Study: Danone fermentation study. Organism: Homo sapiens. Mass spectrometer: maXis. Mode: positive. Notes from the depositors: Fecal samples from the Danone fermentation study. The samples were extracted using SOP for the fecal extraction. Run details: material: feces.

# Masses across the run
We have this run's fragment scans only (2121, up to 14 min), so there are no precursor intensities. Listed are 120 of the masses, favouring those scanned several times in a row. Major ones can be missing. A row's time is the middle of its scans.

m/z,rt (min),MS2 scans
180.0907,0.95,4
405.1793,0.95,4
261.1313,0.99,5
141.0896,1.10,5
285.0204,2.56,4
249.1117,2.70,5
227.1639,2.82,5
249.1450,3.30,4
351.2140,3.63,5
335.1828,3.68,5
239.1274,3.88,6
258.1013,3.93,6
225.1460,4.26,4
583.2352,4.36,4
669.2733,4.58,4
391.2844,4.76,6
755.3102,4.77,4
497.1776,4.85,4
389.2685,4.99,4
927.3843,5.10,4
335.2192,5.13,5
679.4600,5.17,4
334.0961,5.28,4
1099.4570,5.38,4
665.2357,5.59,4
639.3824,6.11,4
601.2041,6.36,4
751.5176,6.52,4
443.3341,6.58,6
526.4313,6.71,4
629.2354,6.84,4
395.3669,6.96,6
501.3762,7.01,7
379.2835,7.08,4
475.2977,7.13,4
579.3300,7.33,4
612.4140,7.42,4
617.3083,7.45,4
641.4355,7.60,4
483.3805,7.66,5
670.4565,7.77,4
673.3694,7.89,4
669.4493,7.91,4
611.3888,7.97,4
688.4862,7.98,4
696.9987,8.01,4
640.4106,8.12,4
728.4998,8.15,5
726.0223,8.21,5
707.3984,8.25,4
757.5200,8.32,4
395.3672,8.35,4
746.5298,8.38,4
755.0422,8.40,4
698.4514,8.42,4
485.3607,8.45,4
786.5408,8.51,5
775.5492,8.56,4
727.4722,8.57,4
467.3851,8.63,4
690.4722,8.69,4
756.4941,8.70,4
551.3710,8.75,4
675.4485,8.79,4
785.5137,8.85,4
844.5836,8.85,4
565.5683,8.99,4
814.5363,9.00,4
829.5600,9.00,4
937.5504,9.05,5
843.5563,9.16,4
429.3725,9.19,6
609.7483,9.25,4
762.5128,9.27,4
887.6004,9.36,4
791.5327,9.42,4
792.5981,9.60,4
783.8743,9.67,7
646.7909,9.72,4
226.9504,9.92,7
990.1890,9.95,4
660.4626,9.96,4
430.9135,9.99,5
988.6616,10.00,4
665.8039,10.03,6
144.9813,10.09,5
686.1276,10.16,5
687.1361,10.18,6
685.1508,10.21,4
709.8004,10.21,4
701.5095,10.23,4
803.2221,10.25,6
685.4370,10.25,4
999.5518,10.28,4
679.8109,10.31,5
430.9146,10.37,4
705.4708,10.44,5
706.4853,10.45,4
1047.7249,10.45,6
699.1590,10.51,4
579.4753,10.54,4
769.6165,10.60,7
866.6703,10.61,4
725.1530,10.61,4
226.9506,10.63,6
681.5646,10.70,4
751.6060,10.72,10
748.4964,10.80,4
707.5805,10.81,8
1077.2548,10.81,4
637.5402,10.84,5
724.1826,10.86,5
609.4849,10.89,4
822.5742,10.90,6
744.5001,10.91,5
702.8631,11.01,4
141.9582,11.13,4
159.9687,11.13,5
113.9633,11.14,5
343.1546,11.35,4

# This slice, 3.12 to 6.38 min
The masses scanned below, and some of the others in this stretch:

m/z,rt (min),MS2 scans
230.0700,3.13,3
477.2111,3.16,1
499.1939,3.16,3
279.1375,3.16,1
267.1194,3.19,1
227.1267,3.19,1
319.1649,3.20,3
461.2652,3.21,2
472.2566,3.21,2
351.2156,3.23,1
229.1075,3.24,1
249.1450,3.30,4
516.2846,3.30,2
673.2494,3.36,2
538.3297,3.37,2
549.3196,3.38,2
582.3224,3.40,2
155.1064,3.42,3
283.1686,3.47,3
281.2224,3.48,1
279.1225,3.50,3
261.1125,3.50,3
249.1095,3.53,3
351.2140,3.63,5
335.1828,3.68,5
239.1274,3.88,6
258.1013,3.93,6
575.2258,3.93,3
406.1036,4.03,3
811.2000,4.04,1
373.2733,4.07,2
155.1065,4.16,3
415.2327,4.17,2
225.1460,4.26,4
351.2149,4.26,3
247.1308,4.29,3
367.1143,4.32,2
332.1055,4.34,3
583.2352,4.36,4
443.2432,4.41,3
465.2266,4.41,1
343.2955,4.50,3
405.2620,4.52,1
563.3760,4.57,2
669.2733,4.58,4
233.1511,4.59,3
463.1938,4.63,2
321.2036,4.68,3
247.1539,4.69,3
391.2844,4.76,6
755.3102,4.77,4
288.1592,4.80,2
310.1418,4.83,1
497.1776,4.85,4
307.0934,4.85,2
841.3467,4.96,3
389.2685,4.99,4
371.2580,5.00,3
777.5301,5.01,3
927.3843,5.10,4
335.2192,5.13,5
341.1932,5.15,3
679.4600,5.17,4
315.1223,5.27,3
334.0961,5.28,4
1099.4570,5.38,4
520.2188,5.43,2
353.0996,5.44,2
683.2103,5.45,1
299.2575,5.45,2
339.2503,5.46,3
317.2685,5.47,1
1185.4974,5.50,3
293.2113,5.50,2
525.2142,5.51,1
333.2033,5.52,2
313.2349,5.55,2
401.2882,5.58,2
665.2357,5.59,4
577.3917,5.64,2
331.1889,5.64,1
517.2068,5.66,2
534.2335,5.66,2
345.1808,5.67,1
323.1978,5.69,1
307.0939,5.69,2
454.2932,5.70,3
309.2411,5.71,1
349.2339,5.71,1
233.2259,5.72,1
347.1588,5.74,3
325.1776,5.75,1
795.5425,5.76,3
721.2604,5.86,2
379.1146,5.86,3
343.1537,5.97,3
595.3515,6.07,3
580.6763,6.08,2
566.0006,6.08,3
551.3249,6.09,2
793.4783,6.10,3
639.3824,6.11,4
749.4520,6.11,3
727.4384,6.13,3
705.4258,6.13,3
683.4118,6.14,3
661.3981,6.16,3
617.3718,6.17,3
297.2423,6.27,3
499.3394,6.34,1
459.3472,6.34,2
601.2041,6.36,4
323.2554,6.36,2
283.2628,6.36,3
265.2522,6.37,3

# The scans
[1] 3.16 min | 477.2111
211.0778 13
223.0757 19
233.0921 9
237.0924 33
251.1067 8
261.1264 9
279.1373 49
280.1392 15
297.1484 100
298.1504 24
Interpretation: Ion formula probably C25H33O9+. A better scan would help confirm this. (p = 0.80).
Peak formulas, by exact mass: m/z 297.1484 C19H21O3+; m/z 279.1373 C19H19O2+; m/z 261.1264 C19H17O+; m/z 251.1067 C17H15O2+; m/z 223.0757 C15H11O2+

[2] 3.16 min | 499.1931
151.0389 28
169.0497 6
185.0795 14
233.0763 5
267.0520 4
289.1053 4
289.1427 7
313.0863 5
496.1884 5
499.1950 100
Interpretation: Ion C25H32NaO9+, likely [M+Na]+ of C25H32O9; structure open. This ion alone may not settle the call. (p = 0.85).
Peak formulas, by exact mass: m/z 499.1950 C25H32NaO9+ precursor; m/z 289.1427 C17H21O4+; m/z 169.0497 C8H9O4+; m/z 151.0389 C8H7O3+

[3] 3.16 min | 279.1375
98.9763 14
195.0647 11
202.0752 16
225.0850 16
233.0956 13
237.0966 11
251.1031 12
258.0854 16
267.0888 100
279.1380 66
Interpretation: The ion is C19H19O2+. A better scan would help confirm this. Some main peaks are unassigned, so the spectrum may be mixed.

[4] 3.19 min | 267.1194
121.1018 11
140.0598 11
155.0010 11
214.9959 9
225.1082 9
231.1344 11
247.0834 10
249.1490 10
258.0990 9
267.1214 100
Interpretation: Ion formula probably C12H20NaO5+. A better scan would help confirm this.

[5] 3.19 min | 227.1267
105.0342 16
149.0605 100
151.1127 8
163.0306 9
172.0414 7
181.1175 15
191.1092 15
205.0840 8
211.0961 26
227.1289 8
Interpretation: The ion is C12H19O4+. A better scan would help confirm this. (p = 0.96).
Peak formulas, by exact mass: m/z 227.1289 C12H19O4+ precursor; m/z 211.0961 C11H15O4+; m/z 149.0605 C9H9O2+; m/z 105.0342 C7H5O+
Ranked candidates for C12H18O4 [M+H]+: Senkyunolide N, CCCCC1OC(=O)C2=C1CCC(O)C2O 0.10; Phomopsiketone G, CCCC(O)C1OCC2=C1C(O)CCC2=O 0.08; not listed 0.82

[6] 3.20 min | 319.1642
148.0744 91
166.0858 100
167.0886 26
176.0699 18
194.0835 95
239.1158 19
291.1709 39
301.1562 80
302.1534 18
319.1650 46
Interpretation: The ion is C17H23N2O4+. A better scan would help confirm this.

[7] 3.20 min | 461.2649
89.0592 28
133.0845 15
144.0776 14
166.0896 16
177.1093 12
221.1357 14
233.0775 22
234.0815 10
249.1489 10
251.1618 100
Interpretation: Ion formula probably C25H37N2O6+. A better scan would help confirm this.

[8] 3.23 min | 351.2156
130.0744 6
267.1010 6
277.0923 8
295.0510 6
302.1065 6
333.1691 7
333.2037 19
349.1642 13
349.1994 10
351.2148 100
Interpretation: Ion formula probably C20H31O5+. A better scan would help confirm this.

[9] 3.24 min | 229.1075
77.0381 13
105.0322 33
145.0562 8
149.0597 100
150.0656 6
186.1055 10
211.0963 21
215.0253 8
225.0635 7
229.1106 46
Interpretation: Ion formula probably C11H17O5+. This ion alone may not settle the call. (p = 0.79).
Peak formulas, by exact mass: m/z 211.0963 C11H15O4+; m/z 149.0597 C9H9O2+; m/z 77.0381 C6H5+

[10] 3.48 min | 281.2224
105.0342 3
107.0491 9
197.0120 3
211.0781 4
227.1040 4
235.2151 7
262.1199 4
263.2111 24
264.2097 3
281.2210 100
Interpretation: The ion is C16H29N2O2+. (p = 0.94).
Peak formulas, by exact mass: m/z 281.2210 C16H29N2O2+ precursor; m/z 263.2111 C16H27N2O+; m/z 107.0491 C7H7O+; m/z 105.0342 C7H5O+

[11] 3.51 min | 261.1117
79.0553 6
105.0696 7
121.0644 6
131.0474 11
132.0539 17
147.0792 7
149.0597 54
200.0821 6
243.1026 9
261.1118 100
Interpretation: The ion is C15H17O4+. (p = 0.98).
Peak formulas, by exact mass: m/z 261.1118 C15H17O4+ precursor; m/z 243.1026 C15H15O3+; m/z 200.0821 C13H12O2+•; m/z 149.0597 C9H9O2+; m/z 121.0644 C8H9O+; m/z 105.0696 C8H9+

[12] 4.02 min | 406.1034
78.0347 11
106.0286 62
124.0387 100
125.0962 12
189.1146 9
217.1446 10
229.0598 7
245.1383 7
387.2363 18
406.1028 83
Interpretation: Formula only (level 4): C16H18F3N3O4S, [M+H]+.
Peak formulas, by exact mass: m/z 406.1028 C16H19F3N3O4S+ precursor; m/z 217.1446 C14H19NO+•; m/z 125.0962 C8H13O+; m/z 124.0387 C6H6NO2+; m/z 106.0286 C6H4NO+

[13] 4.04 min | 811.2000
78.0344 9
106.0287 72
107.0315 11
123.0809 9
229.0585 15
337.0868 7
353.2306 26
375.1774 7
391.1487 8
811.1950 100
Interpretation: Ion C42H31N6O12+, likely [M+H]+ of C42H30N6O12; structure open. (p = 1.00). Likely class: Carboxylic acids and derivatives.
Peak formulas, by exact mass: m/z 811.1950 C42H31N6O12+ precursor; m/z 123.0809 C8H11O+; m/z 106.0287 C6H4NO+; m/z 78.0344 C5H4N+
Ranked candidates for C42H30N6O12 [M+H]+: inositol hexanicotinate, O=C(OC1C(OC(=O)c2cccnc2)C(OC(=O)c2cccnc2)C(OC(=O)c2cccnc2)C(OC(=O)c2cccnc2)C1OC(=O)c1cccnc1)c1cccnc1 0.47; O=C(OC1C(OC(=O)c2cccnc2)C(OC(=O)c2cccnc2)C(OC(=O)c2ccccn2)C(OC(=O)c2cccnc2)C1OC(=O)c1cccnc1)c1cccnc1 0.21; O=C(OC1C(OC(=O)c2cccnc2)C(OC(=O)c2cccnc2)C(OC(=O)c2cccnc2)C(OC(=O)c2cccnc2)C1OC(=O)c1cccnc1)c1ccncc1 0.15; not listed 0.17

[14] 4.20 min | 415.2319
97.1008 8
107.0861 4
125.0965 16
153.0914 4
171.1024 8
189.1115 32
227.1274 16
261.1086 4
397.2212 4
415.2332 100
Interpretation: The ion is C21H35O8+. (p = 0.96).
Peak formulas, by exact mass: m/z 415.2332 C21H35O8+ precursor; m/z 397.2212 C21H33O7+; m/z 227.1274 C12H19O4+; m/z 189.1115 C9H17O4+; m/z 153.0914 C9H13O2+; m/z 125.0965 C8H13O+; m/z 107.0861 C8H11+; m/z 97.1008 C7H13+

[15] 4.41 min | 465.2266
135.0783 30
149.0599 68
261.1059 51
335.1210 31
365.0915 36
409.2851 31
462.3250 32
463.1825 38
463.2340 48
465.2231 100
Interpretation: Ion formula probably C26H34NaO6+. This ion alone may not settle the call. Some main peaks are unassigned, so the spectrum may be mixed.

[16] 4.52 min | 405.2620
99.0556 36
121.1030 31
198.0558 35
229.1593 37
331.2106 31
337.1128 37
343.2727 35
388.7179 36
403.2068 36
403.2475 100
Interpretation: Small ions: 99.0556 C4H7N2O+.

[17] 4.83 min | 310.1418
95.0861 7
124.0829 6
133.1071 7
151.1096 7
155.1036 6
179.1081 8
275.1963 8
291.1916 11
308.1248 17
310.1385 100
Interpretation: Small ions: 95.0861 C7H11+.

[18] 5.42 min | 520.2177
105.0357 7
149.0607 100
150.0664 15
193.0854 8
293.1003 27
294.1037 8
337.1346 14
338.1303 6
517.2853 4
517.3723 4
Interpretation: Ion formula probably C26H34NO10+. A better scan would help confirm this.

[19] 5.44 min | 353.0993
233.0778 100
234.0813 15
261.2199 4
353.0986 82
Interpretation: Ion C18H18NaO6+, likely [M+Na]+ of C18H18O6; structure open. (p = 0.77).
Peak formulas, by exact mass: m/z 353.0986 C18H18NaO6+ precursor; m/z 233.0778 C11H14NaO4+
Ranked candidates for C18H18O6 [M+Na]+: O=C(OCCOCCOC(=O)c1ccccc1O)c1ccccc1 (in silico) 0.19; not listed 0.81

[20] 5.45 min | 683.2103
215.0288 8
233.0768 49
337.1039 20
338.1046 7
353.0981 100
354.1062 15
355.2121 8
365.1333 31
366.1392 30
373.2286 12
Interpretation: Elutes with scan 19, and the two masses fit one molecule, C18H18O6, as [M+Na]+ there and [2M+Na]+ here. That would make the ion C36H36NaO12+.
Peak formulas, by exact mass: m/z 354.1062 C18H19NaO6+•; m/z 353.0981 C18H18NaO6+; m/z 337.1039 C18H18NaO5+; m/z 233.0768 C11H14NaO4+

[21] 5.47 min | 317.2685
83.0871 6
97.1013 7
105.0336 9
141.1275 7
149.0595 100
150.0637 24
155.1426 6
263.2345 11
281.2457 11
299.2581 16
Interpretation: Ion C18H37O4+, likely [M+H]+ of C18H36O4; structure open.

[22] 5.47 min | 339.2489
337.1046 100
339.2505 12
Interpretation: Appears at about the same time as scan 21, and together they fit one molecule, C18H36O4, as [M+H]+ there and [M+Na]+ here. So this ion is probably C18H36NaO4+.

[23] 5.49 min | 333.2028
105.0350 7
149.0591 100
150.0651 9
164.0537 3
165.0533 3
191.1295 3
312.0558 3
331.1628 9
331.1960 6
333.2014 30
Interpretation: Ion C18H30NaO4+, likely [M+Na]+ of C18H30O4; structure open. This ion alone may not settle the call. (p = 0.90).
Peak formulas, by exact mass: m/z 333.2014 C18H30NaO4+ precursor; m/z 149.0591 C9H9O2+

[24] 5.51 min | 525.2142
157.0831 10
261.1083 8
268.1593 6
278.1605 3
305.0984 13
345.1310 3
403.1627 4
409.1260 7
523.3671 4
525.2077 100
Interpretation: No annotation.

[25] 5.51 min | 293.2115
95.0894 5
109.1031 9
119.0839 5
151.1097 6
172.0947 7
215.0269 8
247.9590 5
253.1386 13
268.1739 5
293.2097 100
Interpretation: Ion formula probably C18H29O3+.

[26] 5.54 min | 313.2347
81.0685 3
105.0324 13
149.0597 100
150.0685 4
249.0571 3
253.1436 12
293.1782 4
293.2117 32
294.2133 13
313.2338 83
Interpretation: The ion is C16H34NaO4+. This ion alone may not settle the call.

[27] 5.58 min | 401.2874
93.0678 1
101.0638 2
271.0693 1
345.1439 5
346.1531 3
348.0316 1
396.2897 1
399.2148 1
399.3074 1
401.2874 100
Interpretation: Ion formula probably C20H42NaO6+. This ion alone may not settle the call.

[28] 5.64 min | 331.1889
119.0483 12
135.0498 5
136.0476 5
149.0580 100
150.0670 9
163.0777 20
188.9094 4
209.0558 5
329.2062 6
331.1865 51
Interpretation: Ion formula probably C18H28NaO4+. A better scan would help confirm this. (p = 0.81).
Peak formulas, by exact mass: m/z 331.1865 C18H28NaO4+ precursor; m/z 149.0580 C7H10NaO2+; m/z 119.0483 C8H7O+

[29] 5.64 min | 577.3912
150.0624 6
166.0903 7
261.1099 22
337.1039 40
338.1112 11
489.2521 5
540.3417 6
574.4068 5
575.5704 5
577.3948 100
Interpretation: Not annotated.

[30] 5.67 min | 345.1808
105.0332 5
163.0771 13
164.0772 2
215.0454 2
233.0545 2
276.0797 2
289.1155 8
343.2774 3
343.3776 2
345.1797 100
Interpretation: Ion formula probably C19H25N2O4+.

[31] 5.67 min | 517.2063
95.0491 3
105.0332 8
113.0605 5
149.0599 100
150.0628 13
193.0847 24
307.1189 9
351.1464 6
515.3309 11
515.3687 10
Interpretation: Ion formula probably C27H33O10+. A better scan would help confirm this. (p = 0.78).
Peak formulas, by exact mass: m/z 307.1189 C16H19O6+; m/z 193.0847 C11H13O3+; m/z 149.0599 C9H9O2+; m/z 113.0605 C6H9O2+; m/z 105.0332 C7H5O+

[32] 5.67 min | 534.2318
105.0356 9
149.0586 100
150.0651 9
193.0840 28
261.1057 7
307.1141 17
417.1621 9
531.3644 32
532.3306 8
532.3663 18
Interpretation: Ion C27H36NO10+, likely [M+NH4]+ of C27H32O10; structure open. A better scan would help confirm this. (p = 0.84).
Peak formulas, by exact mass: m/z 149.0586 C9H9O2+
Ranked candidates for C27H32O10 [M+NH4]+: O=C(CCCC(=O)OCCOCCOC(=O)c1ccccc1)OCCOCCOC(=O)c1ccccc1 (in silico) 0.16; not listed 0.84

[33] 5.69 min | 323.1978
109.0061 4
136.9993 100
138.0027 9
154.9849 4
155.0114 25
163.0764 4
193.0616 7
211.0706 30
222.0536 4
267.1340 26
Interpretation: Ion formula probably C15H32O5P+. A better scan would help confirm this. (p = 0.69).
Peak formulas, by exact mass: m/z 267.1340 C11H24O5P+; m/z 193.0616 C7H14O4P+; m/z 136.9993 C3H6O4P+
Ranked candidates for C15H31O5P [M+H]+: (1-dodecoxy-1-oxopropan-2-yl)phosphonic acid, CCCCCCCCCCCCOC(=O)C(C)P(=O)(O)O 0.16; butyl 3-dibutoxyphosphorylpropanoate, CCCCOC(=O)CCP(=O)(OCCCC)OCCCC 0.04; (3-dodecoxy-3-oxopropyl)phosphonic acid, CCCCCCCCCCCCOC(=O)CCP(=O)(O)O 0.03; butyl 3-[bis[(2-methylpropan-2-yl)oxy]phosphoryl]propanoate, CCCCOC(=O)CCP(=O)(OC(C)(C)C)OC(C)(C)C 0.03; not listed 0.74

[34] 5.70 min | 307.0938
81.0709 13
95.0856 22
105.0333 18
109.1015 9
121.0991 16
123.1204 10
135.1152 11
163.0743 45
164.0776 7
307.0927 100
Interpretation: Tentatively Flavokawain b, COc1cc(O)c(C(=O)C=Cc2ccccc2)c(OC)c1 (C17H16O4, [M+Na]+). (p = 0.58).
Peak formulas, by exact mass: m/z 307.0927 C17H16NaO4+ precursor; m/z 163.0743 C10H11O2+; m/z 105.0333 C7H5O+; m/z 95.0856 C7H11+
Ranked candidates for C17H16O4 [M+Na]+: Flavokawain b, COc1cc(O)c(C(=O)C=Cc2ccccc2)c(OC)c1 0.58; 3-(3,4-dimethoxyphenyl)-1-(4-hydroxyphenyl)prop-2-en-1-one, COc1ccc(C=CC(=O)c2ccc(O)cc2)cc1OC 0.04; 3-(2,5-dimethoxyphenyl)-1-(2-hydroxyphenyl)prop-2-en-1-one, COc1ccc(OC)c(C=CC(=O)c2ccccc2O)c1 0.04; not listed 0.34

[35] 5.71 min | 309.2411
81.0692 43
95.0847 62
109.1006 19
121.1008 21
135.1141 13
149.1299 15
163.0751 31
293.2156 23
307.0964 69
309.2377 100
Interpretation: Small ions: 121.1008 C9H13+, 109.1006 C8H13+, 95.0847 C7H11+, 81.0692 C6H9+.

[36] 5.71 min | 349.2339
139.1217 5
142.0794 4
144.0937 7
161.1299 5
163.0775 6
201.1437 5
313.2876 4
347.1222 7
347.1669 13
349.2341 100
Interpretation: The ion is C19H34NaO4+. This ion alone may not settle the call.

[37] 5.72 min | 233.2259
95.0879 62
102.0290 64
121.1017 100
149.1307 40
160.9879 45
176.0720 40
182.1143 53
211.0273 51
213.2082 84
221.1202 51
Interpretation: The ion is C17H29+. A better scan would help confirm this.

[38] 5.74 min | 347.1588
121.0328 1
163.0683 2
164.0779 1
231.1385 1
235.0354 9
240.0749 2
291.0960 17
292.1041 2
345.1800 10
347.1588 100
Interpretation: Ion formula probably C14H29NaO6P+.

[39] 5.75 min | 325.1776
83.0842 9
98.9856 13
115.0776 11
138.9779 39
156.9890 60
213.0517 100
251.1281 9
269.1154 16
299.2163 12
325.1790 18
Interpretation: Ion C14H30O6P+, likely [M+H]+ of C14H29O6P; structure open. A better scan would help confirm this. (p = 0.84).
Peak formulas, by exact mass: m/z 325.1790 C14H30O6P+ precursor; m/z 269.1154 C10H22O6P+; m/z 213.0517 C6H14O6P+; m/z 156.9890 C2H6O6P+

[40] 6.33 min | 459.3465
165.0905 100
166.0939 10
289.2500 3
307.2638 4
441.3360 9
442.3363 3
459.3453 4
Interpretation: The ion is C29H47O4+. (p = 1.00). Likely class: Prenol lipids.
Peak formulas, by exact mass: m/z 459.3453 C29H47O4+ precursor; m/z 441.3360 C29H45O3+; m/z 165.0905 C10H13O2+

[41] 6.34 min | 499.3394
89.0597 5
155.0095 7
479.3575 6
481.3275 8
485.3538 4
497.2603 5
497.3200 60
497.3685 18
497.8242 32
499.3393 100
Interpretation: Losses from the precursor: H2O to 481.3275. Small ions: 89.0597 C4H9O2+.

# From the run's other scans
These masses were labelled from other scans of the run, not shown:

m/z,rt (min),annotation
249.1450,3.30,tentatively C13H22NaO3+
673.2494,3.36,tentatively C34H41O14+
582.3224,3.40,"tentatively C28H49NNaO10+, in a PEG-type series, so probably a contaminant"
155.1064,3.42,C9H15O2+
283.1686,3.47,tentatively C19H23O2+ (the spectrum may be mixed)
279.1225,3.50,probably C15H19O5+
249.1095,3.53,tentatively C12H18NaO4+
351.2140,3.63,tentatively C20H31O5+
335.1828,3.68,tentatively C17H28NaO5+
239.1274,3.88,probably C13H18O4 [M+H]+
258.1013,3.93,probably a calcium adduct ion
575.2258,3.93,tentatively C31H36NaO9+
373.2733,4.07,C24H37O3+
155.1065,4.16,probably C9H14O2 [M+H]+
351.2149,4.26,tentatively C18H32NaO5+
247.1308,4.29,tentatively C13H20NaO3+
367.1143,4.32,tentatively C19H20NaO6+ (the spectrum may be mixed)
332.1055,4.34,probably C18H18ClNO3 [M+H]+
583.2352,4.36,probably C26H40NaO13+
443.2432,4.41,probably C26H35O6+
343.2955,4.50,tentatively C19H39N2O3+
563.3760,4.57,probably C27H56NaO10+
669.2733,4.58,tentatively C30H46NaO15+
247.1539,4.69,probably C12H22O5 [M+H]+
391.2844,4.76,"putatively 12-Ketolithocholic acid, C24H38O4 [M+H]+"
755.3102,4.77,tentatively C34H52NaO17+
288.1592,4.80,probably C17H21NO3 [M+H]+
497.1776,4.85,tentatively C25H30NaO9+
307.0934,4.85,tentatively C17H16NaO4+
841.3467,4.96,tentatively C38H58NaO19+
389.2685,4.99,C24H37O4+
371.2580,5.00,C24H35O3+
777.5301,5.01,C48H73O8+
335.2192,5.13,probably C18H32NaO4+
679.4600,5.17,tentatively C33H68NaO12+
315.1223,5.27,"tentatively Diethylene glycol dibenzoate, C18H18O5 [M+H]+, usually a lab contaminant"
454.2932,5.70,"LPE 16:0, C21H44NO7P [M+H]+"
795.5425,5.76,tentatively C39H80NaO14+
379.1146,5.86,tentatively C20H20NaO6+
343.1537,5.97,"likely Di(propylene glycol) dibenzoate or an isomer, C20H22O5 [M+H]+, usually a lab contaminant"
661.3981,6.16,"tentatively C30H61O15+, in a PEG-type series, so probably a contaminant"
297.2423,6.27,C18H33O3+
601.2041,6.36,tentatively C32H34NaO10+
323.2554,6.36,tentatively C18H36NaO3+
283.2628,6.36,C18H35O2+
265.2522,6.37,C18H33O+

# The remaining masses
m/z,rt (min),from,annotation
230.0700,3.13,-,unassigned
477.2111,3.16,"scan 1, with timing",probably [M+H]+ of the molecule that gives 499.1939 (C25H32O9)
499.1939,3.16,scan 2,probably C25H32O9 [M+Na]+
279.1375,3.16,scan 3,probably C19H19O2+ (the spectrum may be mixed)
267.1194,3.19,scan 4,tentatively C12H20NaO5+
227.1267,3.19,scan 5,probably C12H19O4+
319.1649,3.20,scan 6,probably C17H23N2O4+
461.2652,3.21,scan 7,tentatively C25H37N2O6+
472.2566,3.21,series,"likely a PEG-type polymer or detergent, in a series 44.026 Da apart in neutral mass"
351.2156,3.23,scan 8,tentatively C20H31O5+
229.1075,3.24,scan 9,tentatively C11H17O5+
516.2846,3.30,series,"likely a PEG-type polymer or detergent, in a series 44.026 Da apart in neutral mass"
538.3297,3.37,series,"likely a PEG-type polymer or detergent, in a series 44.026 Da apart in neutral mass"
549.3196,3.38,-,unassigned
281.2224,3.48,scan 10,C16H29N2O2+
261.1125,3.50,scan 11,C15H17O4+
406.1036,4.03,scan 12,probably C16H18F3N3O4S [M+H]+
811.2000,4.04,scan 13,probably C42H30N6O12 [M+H]+
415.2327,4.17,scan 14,C21H35O8+
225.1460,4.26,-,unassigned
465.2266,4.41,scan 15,tentatively C26H34NaO6+ (the spectrum may be mixed)
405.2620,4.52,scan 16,unassigned
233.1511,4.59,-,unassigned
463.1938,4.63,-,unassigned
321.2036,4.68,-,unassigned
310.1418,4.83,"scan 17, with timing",probably [M+Na]+ of the molecule that gives 288.1592 (C17H21NO3)
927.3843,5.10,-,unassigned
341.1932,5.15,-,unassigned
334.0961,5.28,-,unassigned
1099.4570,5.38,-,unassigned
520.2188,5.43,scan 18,tentatively C26H34NO10+
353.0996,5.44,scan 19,probably C18H18O6 [M+Na]+
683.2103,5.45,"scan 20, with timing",probably [2M+Na]+ of the molecule that gives 353.0996 (C18H18O6)
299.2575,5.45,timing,probably [M+H-H2O]+ of the molecule that gives 317.2685 (C18H36O4)
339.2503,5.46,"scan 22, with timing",probably [M+Na]+ of the molecule that gives 317.2685 (C18H36O4)
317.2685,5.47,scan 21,probably C18H36O4 [M+H]+
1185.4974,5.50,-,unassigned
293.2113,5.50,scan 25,tentatively C18H29O3+
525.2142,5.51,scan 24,unassigned
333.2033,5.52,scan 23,probably C18H30O4 [M+Na]+
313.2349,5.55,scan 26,probably C16H34NaO4+
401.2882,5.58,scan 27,tentatively C20H42NaO6+
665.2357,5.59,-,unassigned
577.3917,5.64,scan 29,unassigned
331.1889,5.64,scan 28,tentatively C18H28NaO4+
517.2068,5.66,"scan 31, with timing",probably [M+H]+ of the molecule that gives 534.2335 (C27H32O10)
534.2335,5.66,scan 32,probably C27H32O10 [M+NH4]+
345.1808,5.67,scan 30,tentatively C19H25N2O4+
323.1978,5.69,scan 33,tentatively C15H32O5P+
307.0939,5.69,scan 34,"tentatively Flavokawain b, C17H16O4 [M+Na]+"
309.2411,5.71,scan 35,unassigned
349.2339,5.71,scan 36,probably C19H34NaO4+
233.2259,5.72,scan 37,probably C17H29+
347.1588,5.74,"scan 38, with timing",probably [M+Na]+ of the molecule that gives 325.1776 (C14H29O6P)
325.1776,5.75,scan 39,probably C14H29O6P [M+H]+
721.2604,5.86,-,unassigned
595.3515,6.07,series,"likely a PEG-type polymer or detergent, in a series 44.026 Da apart in neutral mass"
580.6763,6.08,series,"likely a PEG-type polymer or detergent, in a series 44.026 Da apart in neutral mass"
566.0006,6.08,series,"likely a PEG-type polymer or detergent, in a series 44.026 Da apart in neutral mass"
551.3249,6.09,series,"likely a PEG-type polymer or detergent, in a series 44.026 Da apart in neutral mass"
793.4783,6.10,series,"likely a PEG-type polymer or detergent, in a series 44.026 Da apart in neutral mass"
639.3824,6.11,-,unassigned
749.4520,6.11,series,"likely a PEG-type polymer or detergent, in a series 44.026 Da apart in neutral mass"
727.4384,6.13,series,"likely a PEG-type polymer or detergent, in a series 44.026 Da apart in neutral mass"
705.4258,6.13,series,"likely a PEG-type polymer or detergent, in a series 44.026 Da apart in neutral mass"
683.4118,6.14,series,"likely a PEG-type polymer or detergent, in a series 44.026 Da apart in neutral mass"
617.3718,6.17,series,"likely a PEG-type polymer or detergent, in a series 44.026 Da apart in neutral mass"
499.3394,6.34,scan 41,unassigned
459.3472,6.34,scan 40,C29H47O4+

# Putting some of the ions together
- At 3.16 min, 2 masses probably come from one molecule, C25H32O9: 499.1939 [M+Na]+ and 477.2111 [M+H]+.
- At 4.80 min, 2 masses probably come from one molecule, C17H21NO3: 288.1592 [M+H]+ and 310.1418 [M+Na]+.
- At 5.44 min, 2 masses probably come from one molecule, C18H18O6: 353.0996 [M+Na]+ and 683.2103 [2M+Na]+.
- At 5.47 min, 3 masses probably come from one molecule, C18H36O4: 317.2685 [M+H]+, 339.2503 [M+Na]+ and 299.2575 [M+H-H2O]+.
- At 5.66 min, 2 masses probably come from one molecule, C27H32O10: 534.2335 [M+NH4]+ and 517.2068 [M+H]+.
- At 5.75 min, 2 masses probably come from one molecule, C14H29O6P: 325.1776 [M+H]+ and 347.1588 [M+Na]+.